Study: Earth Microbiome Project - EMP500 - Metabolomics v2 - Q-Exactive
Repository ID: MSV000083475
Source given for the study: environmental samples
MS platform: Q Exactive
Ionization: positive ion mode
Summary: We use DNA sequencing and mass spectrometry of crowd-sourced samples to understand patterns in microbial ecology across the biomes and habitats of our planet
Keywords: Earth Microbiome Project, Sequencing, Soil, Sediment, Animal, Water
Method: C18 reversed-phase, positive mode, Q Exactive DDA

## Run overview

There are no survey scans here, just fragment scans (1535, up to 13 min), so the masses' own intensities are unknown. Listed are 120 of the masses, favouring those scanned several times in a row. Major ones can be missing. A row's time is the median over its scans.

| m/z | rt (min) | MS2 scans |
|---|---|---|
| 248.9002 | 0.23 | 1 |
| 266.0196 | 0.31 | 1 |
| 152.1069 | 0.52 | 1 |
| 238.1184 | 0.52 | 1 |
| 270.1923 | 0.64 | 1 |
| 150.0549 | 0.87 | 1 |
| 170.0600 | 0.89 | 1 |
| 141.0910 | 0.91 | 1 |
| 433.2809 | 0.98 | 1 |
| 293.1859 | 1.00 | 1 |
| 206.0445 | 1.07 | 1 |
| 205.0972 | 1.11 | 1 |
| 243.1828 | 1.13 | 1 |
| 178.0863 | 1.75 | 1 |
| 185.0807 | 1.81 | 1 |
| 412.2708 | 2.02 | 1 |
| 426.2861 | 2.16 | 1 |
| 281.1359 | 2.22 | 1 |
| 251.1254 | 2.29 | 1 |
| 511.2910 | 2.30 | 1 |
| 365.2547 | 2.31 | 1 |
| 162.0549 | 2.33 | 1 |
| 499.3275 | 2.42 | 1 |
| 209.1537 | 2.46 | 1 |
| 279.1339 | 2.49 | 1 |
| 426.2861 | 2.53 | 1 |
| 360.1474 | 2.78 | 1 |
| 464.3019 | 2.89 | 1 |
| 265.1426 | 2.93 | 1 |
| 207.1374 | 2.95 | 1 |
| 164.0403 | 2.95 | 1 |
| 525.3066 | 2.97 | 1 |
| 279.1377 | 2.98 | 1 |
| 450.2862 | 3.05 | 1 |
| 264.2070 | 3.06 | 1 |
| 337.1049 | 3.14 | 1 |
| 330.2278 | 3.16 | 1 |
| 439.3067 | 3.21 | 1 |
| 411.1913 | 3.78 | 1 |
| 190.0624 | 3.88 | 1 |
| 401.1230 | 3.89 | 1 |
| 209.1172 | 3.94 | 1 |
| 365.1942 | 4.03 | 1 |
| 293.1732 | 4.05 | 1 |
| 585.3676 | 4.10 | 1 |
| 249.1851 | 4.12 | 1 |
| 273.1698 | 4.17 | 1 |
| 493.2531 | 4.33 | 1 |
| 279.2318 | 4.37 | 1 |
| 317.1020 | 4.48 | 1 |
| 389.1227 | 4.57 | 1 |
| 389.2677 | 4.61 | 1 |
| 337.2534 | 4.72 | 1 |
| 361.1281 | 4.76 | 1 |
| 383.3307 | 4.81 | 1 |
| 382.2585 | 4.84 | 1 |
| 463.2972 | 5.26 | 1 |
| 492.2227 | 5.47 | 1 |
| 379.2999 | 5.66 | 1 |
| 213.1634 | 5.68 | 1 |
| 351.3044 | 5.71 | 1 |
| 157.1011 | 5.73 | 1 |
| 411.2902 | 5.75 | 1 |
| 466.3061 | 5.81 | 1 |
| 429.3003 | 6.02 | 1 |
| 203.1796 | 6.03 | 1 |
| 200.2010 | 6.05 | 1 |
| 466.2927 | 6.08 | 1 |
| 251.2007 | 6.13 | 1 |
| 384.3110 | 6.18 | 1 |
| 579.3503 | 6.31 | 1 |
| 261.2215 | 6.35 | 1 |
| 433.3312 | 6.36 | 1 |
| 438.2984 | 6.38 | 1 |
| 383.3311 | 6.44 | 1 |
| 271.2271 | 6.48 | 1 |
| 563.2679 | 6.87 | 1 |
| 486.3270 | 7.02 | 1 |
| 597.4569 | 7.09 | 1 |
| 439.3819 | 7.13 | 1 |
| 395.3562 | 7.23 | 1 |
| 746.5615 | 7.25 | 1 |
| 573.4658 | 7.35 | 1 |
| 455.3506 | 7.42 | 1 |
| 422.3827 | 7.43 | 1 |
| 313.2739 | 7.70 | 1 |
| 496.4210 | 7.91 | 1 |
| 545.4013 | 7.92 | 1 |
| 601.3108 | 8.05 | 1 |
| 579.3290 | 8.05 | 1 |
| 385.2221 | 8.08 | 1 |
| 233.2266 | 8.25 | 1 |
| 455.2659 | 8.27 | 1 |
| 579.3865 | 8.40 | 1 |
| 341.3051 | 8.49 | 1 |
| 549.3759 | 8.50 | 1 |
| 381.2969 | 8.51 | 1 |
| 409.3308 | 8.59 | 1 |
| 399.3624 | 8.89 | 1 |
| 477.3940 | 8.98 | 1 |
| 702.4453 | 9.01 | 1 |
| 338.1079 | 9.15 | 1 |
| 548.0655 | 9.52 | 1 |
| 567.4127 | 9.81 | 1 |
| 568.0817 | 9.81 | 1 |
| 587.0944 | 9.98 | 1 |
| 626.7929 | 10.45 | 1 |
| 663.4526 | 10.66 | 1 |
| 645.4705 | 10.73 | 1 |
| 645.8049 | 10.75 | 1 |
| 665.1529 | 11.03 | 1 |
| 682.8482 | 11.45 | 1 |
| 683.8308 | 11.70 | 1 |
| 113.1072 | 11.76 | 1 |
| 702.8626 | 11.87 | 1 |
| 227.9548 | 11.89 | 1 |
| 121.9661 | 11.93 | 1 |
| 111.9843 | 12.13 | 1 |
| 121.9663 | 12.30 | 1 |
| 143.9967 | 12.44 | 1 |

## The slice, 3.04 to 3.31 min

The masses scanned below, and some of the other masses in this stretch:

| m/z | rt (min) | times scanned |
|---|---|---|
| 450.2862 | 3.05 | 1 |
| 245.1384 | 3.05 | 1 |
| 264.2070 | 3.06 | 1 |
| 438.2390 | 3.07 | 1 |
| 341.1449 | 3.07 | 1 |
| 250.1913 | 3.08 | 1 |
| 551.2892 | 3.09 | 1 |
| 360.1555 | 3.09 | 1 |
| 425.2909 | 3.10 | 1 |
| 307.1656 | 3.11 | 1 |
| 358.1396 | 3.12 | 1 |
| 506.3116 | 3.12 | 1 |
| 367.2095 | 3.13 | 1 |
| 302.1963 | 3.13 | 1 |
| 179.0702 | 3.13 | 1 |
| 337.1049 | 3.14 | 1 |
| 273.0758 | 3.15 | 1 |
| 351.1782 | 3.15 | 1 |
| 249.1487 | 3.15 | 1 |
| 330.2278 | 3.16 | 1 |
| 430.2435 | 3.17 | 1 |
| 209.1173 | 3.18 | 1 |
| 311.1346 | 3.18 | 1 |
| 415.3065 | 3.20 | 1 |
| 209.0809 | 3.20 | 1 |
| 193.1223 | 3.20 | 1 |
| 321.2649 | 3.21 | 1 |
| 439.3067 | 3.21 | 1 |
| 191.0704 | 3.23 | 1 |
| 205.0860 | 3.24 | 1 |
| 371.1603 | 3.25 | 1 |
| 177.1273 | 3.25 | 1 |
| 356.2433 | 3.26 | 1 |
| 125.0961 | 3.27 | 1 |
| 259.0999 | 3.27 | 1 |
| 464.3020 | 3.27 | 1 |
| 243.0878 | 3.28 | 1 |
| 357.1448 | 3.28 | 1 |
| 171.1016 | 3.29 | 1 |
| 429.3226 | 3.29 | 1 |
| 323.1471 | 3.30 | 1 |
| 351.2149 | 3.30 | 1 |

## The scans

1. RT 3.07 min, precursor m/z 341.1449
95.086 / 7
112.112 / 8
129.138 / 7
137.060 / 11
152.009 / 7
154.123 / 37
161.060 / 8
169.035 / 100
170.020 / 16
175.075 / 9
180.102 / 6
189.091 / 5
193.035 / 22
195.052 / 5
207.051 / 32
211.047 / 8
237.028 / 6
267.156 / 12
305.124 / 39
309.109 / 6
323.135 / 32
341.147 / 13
Likely formula C14H20N4O6 ([M+H]+, ion C14H21N4O6+). Class: Imidazopyrimidines.
Annotated peaks:
341.147: precursor
323.135: C14H19N4O5+ (loss of H2O)
305.124: C14H17N4O4+ (loss of 2 H2O)
211.047: C7H7N4O4+
207.051: C8H7N4O3+
195.052: C7H7N4O3+
193.035: C7H5N4O3+
189.091: C12H13O2+
180.102: C10H14NO2+
175.075: C11H11O2+
170.020: C5H4N3O4+
169.035: C5H5N4O3+
161.060: C10H9O2+
154.123: C9H16NO+
137.060: C8H9O2+
129.138: C7H17N2+
112.112: C7H14N+
95.086: C7H11+

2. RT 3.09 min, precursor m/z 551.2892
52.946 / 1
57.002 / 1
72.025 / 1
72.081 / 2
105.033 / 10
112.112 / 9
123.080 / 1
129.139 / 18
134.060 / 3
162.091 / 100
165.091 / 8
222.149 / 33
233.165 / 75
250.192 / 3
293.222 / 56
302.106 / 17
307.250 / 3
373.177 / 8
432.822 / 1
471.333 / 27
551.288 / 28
Mass differences fit SO3 to 471.333. By mass alone: 165.091 C10H13O2+, 129.139 C7H17N2+, 112.112 C7H14N+. Candidate ion formulas, none certain: C33H40N2NaO4+ 0.33. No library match.

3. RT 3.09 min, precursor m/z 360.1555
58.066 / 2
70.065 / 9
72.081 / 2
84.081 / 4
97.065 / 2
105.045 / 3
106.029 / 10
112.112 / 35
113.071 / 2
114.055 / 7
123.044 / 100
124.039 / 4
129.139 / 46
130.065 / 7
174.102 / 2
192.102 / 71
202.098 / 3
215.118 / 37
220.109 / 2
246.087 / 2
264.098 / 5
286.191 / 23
Ion formula probably C18H22N3O5+.
Annotated peaks:
264.098: C12H14N3O4+ (loss of C6H8O)
215.118: C13H15N2O+
192.102: C11H14NO2+
130.065: C9H8N+
124.039: C6H6NO2+
123.044: C7H7O2+
114.055: C5H8NO2+
112.112: C7H14N+
106.029: C6H4NO+
70.065: C4H8N+

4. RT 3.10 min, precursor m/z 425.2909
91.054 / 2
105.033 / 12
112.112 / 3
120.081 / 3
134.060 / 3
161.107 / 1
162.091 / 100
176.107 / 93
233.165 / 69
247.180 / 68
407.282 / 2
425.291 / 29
Likely formula C25H36N4O2 ([M+H]+, ion C25H37N4O2+). Class: Benzene and substituted derivatives.
Ranked candidates for C25H36N4O2 [M+H]+:
13% O=C(Cc1ccccc1)NCCCNCCCCNCCCNC(=O)c1ccccc1 (in silico)
87% not listed
Annotated peaks:
425.291: precursor
247.180: C15H23N2O+
233.165: C14H21N2O+
176.107: C11H14NO+
162.091: C10H12NO+
105.033: C7H5O+

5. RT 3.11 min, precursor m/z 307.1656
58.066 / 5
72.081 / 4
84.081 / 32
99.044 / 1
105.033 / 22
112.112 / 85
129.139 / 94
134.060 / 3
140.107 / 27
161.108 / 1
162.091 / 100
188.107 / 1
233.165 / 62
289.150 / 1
The ion is C16H23N2O4+. This scan alone may not settle the call.
Annotated peaks:
233.165: C14H21N2O+ (loss of C2H2O3)
162.091: C10H12NO+
140.107: C8H14NO+
129.139: C7H17N2+
112.112: C7H14N+
105.033: C7H5O+
84.081: C5H10N+
58.066: C3H8N+

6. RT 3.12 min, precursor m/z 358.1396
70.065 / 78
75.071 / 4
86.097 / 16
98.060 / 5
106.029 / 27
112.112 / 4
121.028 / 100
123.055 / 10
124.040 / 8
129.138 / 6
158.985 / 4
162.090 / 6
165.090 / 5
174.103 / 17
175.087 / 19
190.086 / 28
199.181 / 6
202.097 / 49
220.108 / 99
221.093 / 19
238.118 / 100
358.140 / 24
Likely formula C18H19N3O5 ([M+H]+, ion C18H20N3O5+).
Annotated peaks:
358.140: precursor
238.118: C11H16N3O3+
221.093: C11H13N2O3+
220.108: C11H14N3O2+
202.097: C11H12N3O+
190.086: C11H12NO2+
175.087: C10H11N2O+
174.103: C10H12N3+
124.040: C6H6NO2+
123.055: C6H7N2O+
121.028: C7H5O2+
112.112: C7H14N+
106.029: C6H4NO+
98.060: C5H8NO+
86.097: C5H12N+
70.065: C4H8N+

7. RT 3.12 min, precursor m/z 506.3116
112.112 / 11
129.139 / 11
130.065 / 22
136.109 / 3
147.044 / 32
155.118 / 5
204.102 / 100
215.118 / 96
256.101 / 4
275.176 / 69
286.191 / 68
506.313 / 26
By mass alone: 155.118 C8H15N2O+, 130.065 C9H8N+, 129.139 C7H17N2+, 112.112 C7H14N+. Often a marker: 130.065 (indole methylene); isomers are possible. No confident formula. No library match.

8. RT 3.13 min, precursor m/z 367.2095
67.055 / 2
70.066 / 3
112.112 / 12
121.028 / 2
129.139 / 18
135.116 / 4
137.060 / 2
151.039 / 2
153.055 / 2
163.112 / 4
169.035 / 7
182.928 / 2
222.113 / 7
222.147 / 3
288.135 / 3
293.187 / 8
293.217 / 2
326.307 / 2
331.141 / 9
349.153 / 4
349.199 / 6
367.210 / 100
Mass differences fit H2O to 349.199. By mass alone: 163.112 C11H15O+, 153.055 C8H9O3+, 137.060 C8H9O2+, 135.116 C10H15+, 129.139 C7H17N2+, 112.112 C7H14N+, 70.066 C4H8N+, 67.055 C5H7+. No confident formula. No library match.

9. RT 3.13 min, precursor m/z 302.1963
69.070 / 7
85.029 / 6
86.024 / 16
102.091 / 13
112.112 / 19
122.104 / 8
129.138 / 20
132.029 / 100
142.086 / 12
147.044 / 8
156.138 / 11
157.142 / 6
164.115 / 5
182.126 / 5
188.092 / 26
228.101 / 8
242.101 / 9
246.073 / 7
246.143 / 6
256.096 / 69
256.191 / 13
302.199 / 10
Likely formula C15H27NO5 ([M+H]+, ion C15H28NO5+).
Ranked candidates for C15H24O5 [M+NH4]+:
10% Dihydroartemisinin, CC1CCC2C(C)C(O)OC3OC4(C)CCC1C32OO4
90% not listed
Annotated peaks:
302.199: precursor
256.191: C14H26NO3+ (loss of CH2O2)
188.092: C8H14NO4+
156.138: C9H18NO+
147.044: C9H7O2+
142.086: C7H12NO2+
132.029: C4H6NO4+
112.112: C7H14N+
102.091: C5H12NO+
86.024: C3H4NO2+
85.029: C4H5O2+
69.070: C5H9+

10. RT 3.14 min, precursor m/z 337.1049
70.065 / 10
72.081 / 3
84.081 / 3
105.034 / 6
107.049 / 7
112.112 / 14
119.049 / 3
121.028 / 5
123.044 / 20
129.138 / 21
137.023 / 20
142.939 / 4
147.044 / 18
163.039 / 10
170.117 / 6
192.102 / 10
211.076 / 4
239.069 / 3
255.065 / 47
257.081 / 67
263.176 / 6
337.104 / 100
By mass alone: 129.138 C7H17N2+, 123.044 C7H7O2+, 112.112 C7H14N+, 107.049 C7H7O+, 70.065 C4H8N+. Often a marker: 70.065 (proline immonium); isomers are possible. No confident formula. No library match.

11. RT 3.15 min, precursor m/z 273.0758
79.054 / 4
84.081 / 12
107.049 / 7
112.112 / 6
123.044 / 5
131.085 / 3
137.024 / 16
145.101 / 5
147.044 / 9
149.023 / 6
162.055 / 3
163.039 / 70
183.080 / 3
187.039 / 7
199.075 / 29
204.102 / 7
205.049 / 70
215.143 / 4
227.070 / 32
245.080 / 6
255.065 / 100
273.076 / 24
Formula only (level 4): C15H12O5, [M+H]+.
Annotated peaks:
273.076: precursor
255.065: C15H11O4+ (loss of H2O)
227.070: C14H11O3+ (loss of CH2O2)
205.049: C11H9O4+ (loss of C4H4O)
199.075: C13H11O2+ (loss of C2H2O3)
187.039: C11H7O3+ (loss of C4H6O2)
163.039: C9H7O3+
149.023: C8H5O3+
147.044: C9H7O2+
137.024: C7H5O3+
123.044: C7H7O2+
107.049: C7H7O+

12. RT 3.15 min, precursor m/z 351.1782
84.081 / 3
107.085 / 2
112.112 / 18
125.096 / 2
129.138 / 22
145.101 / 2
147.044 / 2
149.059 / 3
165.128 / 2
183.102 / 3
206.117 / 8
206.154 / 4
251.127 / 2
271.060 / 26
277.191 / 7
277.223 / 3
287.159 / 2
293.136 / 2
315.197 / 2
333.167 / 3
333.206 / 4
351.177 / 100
Ion formula probably C17H28NaO6+. This scan alone may not settle the call.

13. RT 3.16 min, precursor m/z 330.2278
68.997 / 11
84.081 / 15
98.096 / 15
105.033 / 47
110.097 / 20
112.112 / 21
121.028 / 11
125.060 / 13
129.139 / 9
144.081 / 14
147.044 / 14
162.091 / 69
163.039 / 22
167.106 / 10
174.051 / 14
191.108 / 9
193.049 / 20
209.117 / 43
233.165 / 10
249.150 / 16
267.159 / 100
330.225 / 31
Ion formula probably C17H32NO5+.
Annotated peaks:
330.225: precursor
267.159: C15H23O4+
167.106: C10H15O2+
163.039: C9H7O3+
162.091: C10H12NO+
147.044: C9H7O2+
125.060: C7H9O2+
121.028: C7H5O2+
105.033: C7H5O+
68.997: C3HO2+

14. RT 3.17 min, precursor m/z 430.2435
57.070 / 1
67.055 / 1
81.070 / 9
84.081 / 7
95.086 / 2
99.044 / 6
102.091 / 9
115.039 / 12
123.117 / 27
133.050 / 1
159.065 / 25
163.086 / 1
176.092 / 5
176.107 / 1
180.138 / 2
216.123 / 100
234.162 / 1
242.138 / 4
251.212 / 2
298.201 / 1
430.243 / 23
[M+H]+ of C21H35NO8, probably COC(=O)CCC(=O)OCCN1C(C)(C)CC(OC(=O)CCC(=O)OC)CC1(C)C.
Ranked candidates for C21H35NO8 [M+H]+:
77% COC(=O)CCC(=O)OCCN1C(C)(C)CC(OC(=O)CCC(=O)OC)CC1(C)C
23% not listed
Annotated peaks:
430.243: precursor
242.138: C12H20NO4+
216.123: C10H18NO4+
176.092: C7H14NO4+
159.065: C7H11O4+ (piece *CCOC(=O)CCC(=O)OC)
123.117: C9H15+
115.039: C5H7O3+ (piece *C(=O)CCC(=O)OC)
102.091: C5H12NO+
99.044: C5H7O2+
84.081: C5H10N+ tetrahydropyridinium (piperidine type)
81.070: C6H9+

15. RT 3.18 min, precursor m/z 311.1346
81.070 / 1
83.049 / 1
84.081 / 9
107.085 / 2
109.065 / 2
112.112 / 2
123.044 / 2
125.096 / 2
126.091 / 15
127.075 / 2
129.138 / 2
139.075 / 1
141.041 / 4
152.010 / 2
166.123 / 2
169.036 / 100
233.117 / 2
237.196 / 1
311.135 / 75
Candidate ion formulas, none certain: C13H19N4O5+ 0.60. If right, neutral C13H18N4O5, [M+H]+. Under C13H19N4O5+: assigned ions: 169.036 C5H5N4O3+, 126.091 C7H12NO+, 84.081 C5H10N+. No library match.

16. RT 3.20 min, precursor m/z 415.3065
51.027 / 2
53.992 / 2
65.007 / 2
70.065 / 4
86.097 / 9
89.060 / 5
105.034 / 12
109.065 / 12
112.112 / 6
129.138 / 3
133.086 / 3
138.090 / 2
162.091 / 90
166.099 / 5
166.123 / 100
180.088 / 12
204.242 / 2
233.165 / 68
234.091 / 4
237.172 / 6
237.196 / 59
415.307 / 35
Ion formula probably C24H39N4O2+.
Annotated peaks:
415.307: precursor
237.196: C14H25N2O+
233.165: C14H21N2O+
166.123: C10H16NO+
162.091: C10H12NO+
112.112: C7H14N+
109.065: C7H9O+
105.034: C7H5O+
86.097: C5H12N+
70.065: C4H8N+

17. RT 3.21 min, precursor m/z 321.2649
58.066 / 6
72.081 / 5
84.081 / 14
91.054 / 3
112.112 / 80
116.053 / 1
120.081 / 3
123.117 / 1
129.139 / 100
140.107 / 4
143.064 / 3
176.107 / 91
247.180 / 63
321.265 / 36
Tentatively NCCCNCCCCNCCCNC(=O)Cc1ccccc1 (C18H32N4O, [M+H]+). Class: Benzene and substituted derivatives.
Ranked candidates for C18H32N4O [M+H]+:
70% NCCCNCCCCNCCCNC(=O)Cc1ccccc1
30% not listed
Annotated peaks:
321.265: precursor
247.180: C15H23N2O+ (loss of C3H10N2)
176.107: C11H14NO+
129.139: C7H17N2+
112.112: C7H14N+
84.081: C5H10N+
72.081: C4H10N+
58.066: C3H8N+

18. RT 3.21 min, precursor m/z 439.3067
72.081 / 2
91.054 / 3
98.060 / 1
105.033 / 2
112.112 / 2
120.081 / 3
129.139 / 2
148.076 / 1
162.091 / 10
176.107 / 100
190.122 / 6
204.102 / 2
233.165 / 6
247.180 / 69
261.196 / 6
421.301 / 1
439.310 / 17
Likely formula C26H38N4O2 ([M+H]+, ion C26H39N4O2+). Class: Benzene and substituted derivatives.
Ranked candidates for C26H38N4O2 [M+H]+:
21% O=C(Cc1ccccc1)NCCCNCCCCNCCCNC(=O)Cc1ccccc1
79% not listed
Annotated peaks:
439.310: precursor
261.196: C16H25N2O+
247.180: C15H23N2O+
233.165: C14H21N2O+
190.122: C12H16NO+
176.107: C11H14NO+
162.091: C10H12NO+

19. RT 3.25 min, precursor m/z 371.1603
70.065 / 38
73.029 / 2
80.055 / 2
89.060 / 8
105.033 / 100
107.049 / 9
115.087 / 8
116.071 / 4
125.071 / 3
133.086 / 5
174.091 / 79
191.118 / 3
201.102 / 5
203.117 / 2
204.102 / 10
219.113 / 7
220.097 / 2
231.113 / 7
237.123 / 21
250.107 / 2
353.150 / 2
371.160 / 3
Likely formula C20H22N2O5 ([M+H]+, ion C20H23N2O5+).
Ranked candidates for C20H22N2O5 [M+H]+:
15% O=C(Cc1ccc(O)cc1)NC(CCCNC(=O)c1ccccc1)C(=O)O (in silico)
85% not listed
Annotated peaks:
371.160: precursor
237.123: C12H17N2O3+
231.113: C13H15N2O2+
219.113: C12H15N2O2+
204.102: C12H14NO2+
201.102: C12H13N2O+
174.091: C11H12NO+
115.087: C5H11N2O+
107.049: C7H7O+
105.033: C7H5O+
70.065: C4H8N+

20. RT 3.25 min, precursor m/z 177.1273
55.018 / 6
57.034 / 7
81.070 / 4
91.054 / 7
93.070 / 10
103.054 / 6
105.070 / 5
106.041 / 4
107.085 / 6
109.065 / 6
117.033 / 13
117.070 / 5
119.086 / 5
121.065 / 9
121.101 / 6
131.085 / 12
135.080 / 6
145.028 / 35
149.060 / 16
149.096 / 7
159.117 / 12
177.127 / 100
The ion is C12H17O+.
Annotated peaks:
177.127: precursor
159.117: C12H15+ (loss of H2O)
149.096: C10H13O+ (loss of C2H4)
135.080: C9H11O+ (loss of C3H6)
131.085: C10H11+ (loss of C2H6O)
121.101: C9H13+ (loss of C3H4O)
121.065: C8H9O+ (loss of C4H8)
119.086: C9H11+ (loss of C3H6O)
117.070: C9H9+ (loss of C3H8O)
109.065: C7H9O+ (loss of C5H8)
107.085: C8H11+ (loss of C4H6O)
106.041: C7H6O+•
105.070: C8H9+ (loss of C4H8O)
103.054: C8H7+ (loss of C4H10O)
93.070: C7H9+ (loss of C5H8O)
91.054: C7H7+ (loss of C5H10O)
81.070: C6H9+ (loss of C6H8O)
57.034: C3H5O+
55.018: C3H3O+

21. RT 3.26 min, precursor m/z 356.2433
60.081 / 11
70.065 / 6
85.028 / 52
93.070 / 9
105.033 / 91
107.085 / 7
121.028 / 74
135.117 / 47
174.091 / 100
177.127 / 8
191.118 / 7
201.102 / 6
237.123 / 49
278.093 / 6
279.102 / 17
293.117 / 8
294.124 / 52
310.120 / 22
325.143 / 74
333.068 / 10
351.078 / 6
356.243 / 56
Lipid: CAR 12:2;O (C19H33NO5, [M+H]+).
Annotated peaks:
356.243: precursor
177.127: C12H17O+
174.091: C11H12NO+
135.117: C10H15+
121.028: C7H5O2+
107.085: C8H11+
105.033: C7H5O+
93.070: C7H9+
85.028: C4H5O2+
70.065: C4H8N+
60.081: C3H10N+

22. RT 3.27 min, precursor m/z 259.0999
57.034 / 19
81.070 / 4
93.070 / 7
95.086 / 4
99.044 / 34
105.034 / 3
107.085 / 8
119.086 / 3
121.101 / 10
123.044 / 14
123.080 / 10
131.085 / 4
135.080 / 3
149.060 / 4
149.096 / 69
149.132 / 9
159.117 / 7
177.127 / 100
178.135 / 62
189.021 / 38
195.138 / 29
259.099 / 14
Ion formula probably C12H19O4S+.
Annotated peaks:
259.099: precursor
195.138: C12H19O2+ (loss of O2S)
189.021: C7H9O4S+ (loss of C5H10)
178.135: C12H18O+•
177.127: C12H17O+ (loss of H2O3S)
159.117: C12H15+
149.132: C11H17+
149.096: C10H13O+
123.080: C8H11O+
123.044: C7H7O2+
121.101: C9H13+
107.085: C8H11+
99.044: C5H7O2+
93.070: C7H9+
57.034: C3H5O+

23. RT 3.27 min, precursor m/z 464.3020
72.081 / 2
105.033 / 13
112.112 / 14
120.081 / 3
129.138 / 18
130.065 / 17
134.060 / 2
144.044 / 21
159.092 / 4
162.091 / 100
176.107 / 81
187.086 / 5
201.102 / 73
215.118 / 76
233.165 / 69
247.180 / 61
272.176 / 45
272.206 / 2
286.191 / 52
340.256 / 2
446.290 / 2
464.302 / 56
Likely formula C27H37N5O2 ([M+H]+, ion C27H38N5O2+).
Annotated peaks:
464.302: precursor
286.191: C17H24N3O+
272.176: C16H22N3O+
247.180: C15H23N2O+
233.165: C14H21N2O+
215.118: C13H15N2O+
201.102: C12H13N2O+
187.086: C11H11N2O+
176.107: C11H14NO+
162.091: C10H12NO+
144.044: C9H6NO+
130.065: C9H8N+
129.138: C7H17N2+
112.112: C7H14N+
105.033: C7H5O+

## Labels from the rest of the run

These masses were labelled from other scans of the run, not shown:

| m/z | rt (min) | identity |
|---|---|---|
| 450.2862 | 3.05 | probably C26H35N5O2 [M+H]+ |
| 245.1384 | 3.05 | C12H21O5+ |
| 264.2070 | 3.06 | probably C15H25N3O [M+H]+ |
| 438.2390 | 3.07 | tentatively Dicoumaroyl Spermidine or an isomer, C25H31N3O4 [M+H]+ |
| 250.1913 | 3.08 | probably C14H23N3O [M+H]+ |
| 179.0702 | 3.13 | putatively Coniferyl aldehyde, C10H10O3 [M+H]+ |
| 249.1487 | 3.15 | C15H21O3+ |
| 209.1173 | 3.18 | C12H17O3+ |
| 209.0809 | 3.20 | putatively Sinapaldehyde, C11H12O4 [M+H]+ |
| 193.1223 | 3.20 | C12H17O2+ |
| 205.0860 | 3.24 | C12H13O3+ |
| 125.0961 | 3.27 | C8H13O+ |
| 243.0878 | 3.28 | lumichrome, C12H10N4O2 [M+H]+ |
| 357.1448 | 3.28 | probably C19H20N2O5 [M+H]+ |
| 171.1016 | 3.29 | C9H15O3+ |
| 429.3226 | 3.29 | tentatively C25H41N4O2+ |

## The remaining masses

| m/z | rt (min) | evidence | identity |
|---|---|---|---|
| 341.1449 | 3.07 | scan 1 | probably C14H20N4O6 [M+H]+ |
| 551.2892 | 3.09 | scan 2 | unlabelled |
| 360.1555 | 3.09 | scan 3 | tentatively C18H22N3O5+ |
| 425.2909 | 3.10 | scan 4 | probably C25H36N4O2 [M+H]+ |
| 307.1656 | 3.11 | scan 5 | probably C16H23N2O4+ |
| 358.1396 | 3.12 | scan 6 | probably C18H19N3O5 [M+H]+ |
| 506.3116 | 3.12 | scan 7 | unlabelled |
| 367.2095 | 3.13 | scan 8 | unlabelled |
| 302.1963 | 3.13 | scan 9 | probably C15H27NO5 [M+H]+ |
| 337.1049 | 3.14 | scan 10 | unlabelled |
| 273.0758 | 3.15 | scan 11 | probably C15H12O5 [M+H]+ |
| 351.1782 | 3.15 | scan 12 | tentatively C17H28NaO6+ |
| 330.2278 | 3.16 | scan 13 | tentatively C17H32NO5+ |
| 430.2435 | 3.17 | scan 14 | likely COC(=O)CCC(=O)OCCN1C(C)(C)CC(OC(=O)CCC(=O)OC)CC1(C)C, C21H35NO8 [M+H]+, usually a lab contaminant |
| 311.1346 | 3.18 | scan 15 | unlabelled |
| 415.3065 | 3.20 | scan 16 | tentatively C24H39N4O2+ |
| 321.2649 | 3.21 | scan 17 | tentatively NCCCNCCCCNCCCNC(=O)Cc1ccccc1, C18H32N4O [M+H]+ |
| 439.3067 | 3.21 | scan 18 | probably C26H38N4O2 [M+H]+ |
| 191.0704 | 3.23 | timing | probably [M+H-H2O]+ of the molecule that gives 209.0809 (putatively Sinapaldehyde) |
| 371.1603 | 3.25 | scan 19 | probably C20H22N2O5 [M+H]+ |
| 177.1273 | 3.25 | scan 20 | C12H17O+ |
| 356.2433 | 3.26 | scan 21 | CAR 12:2;O, C19H33NO5 [M+H]+ |
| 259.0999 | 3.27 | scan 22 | tentatively C12H19O4S+ |
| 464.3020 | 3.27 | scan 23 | probably C27H37N5O2 [M+H]+ |
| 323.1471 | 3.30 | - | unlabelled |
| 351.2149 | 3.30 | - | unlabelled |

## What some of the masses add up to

- At 3.20 min, 2 masses probably come from one molecule, putatively Sinapaldehyde (C11H12O4): 209.0809 [M+H]+ and 191.0704 [M+H-H2O]+.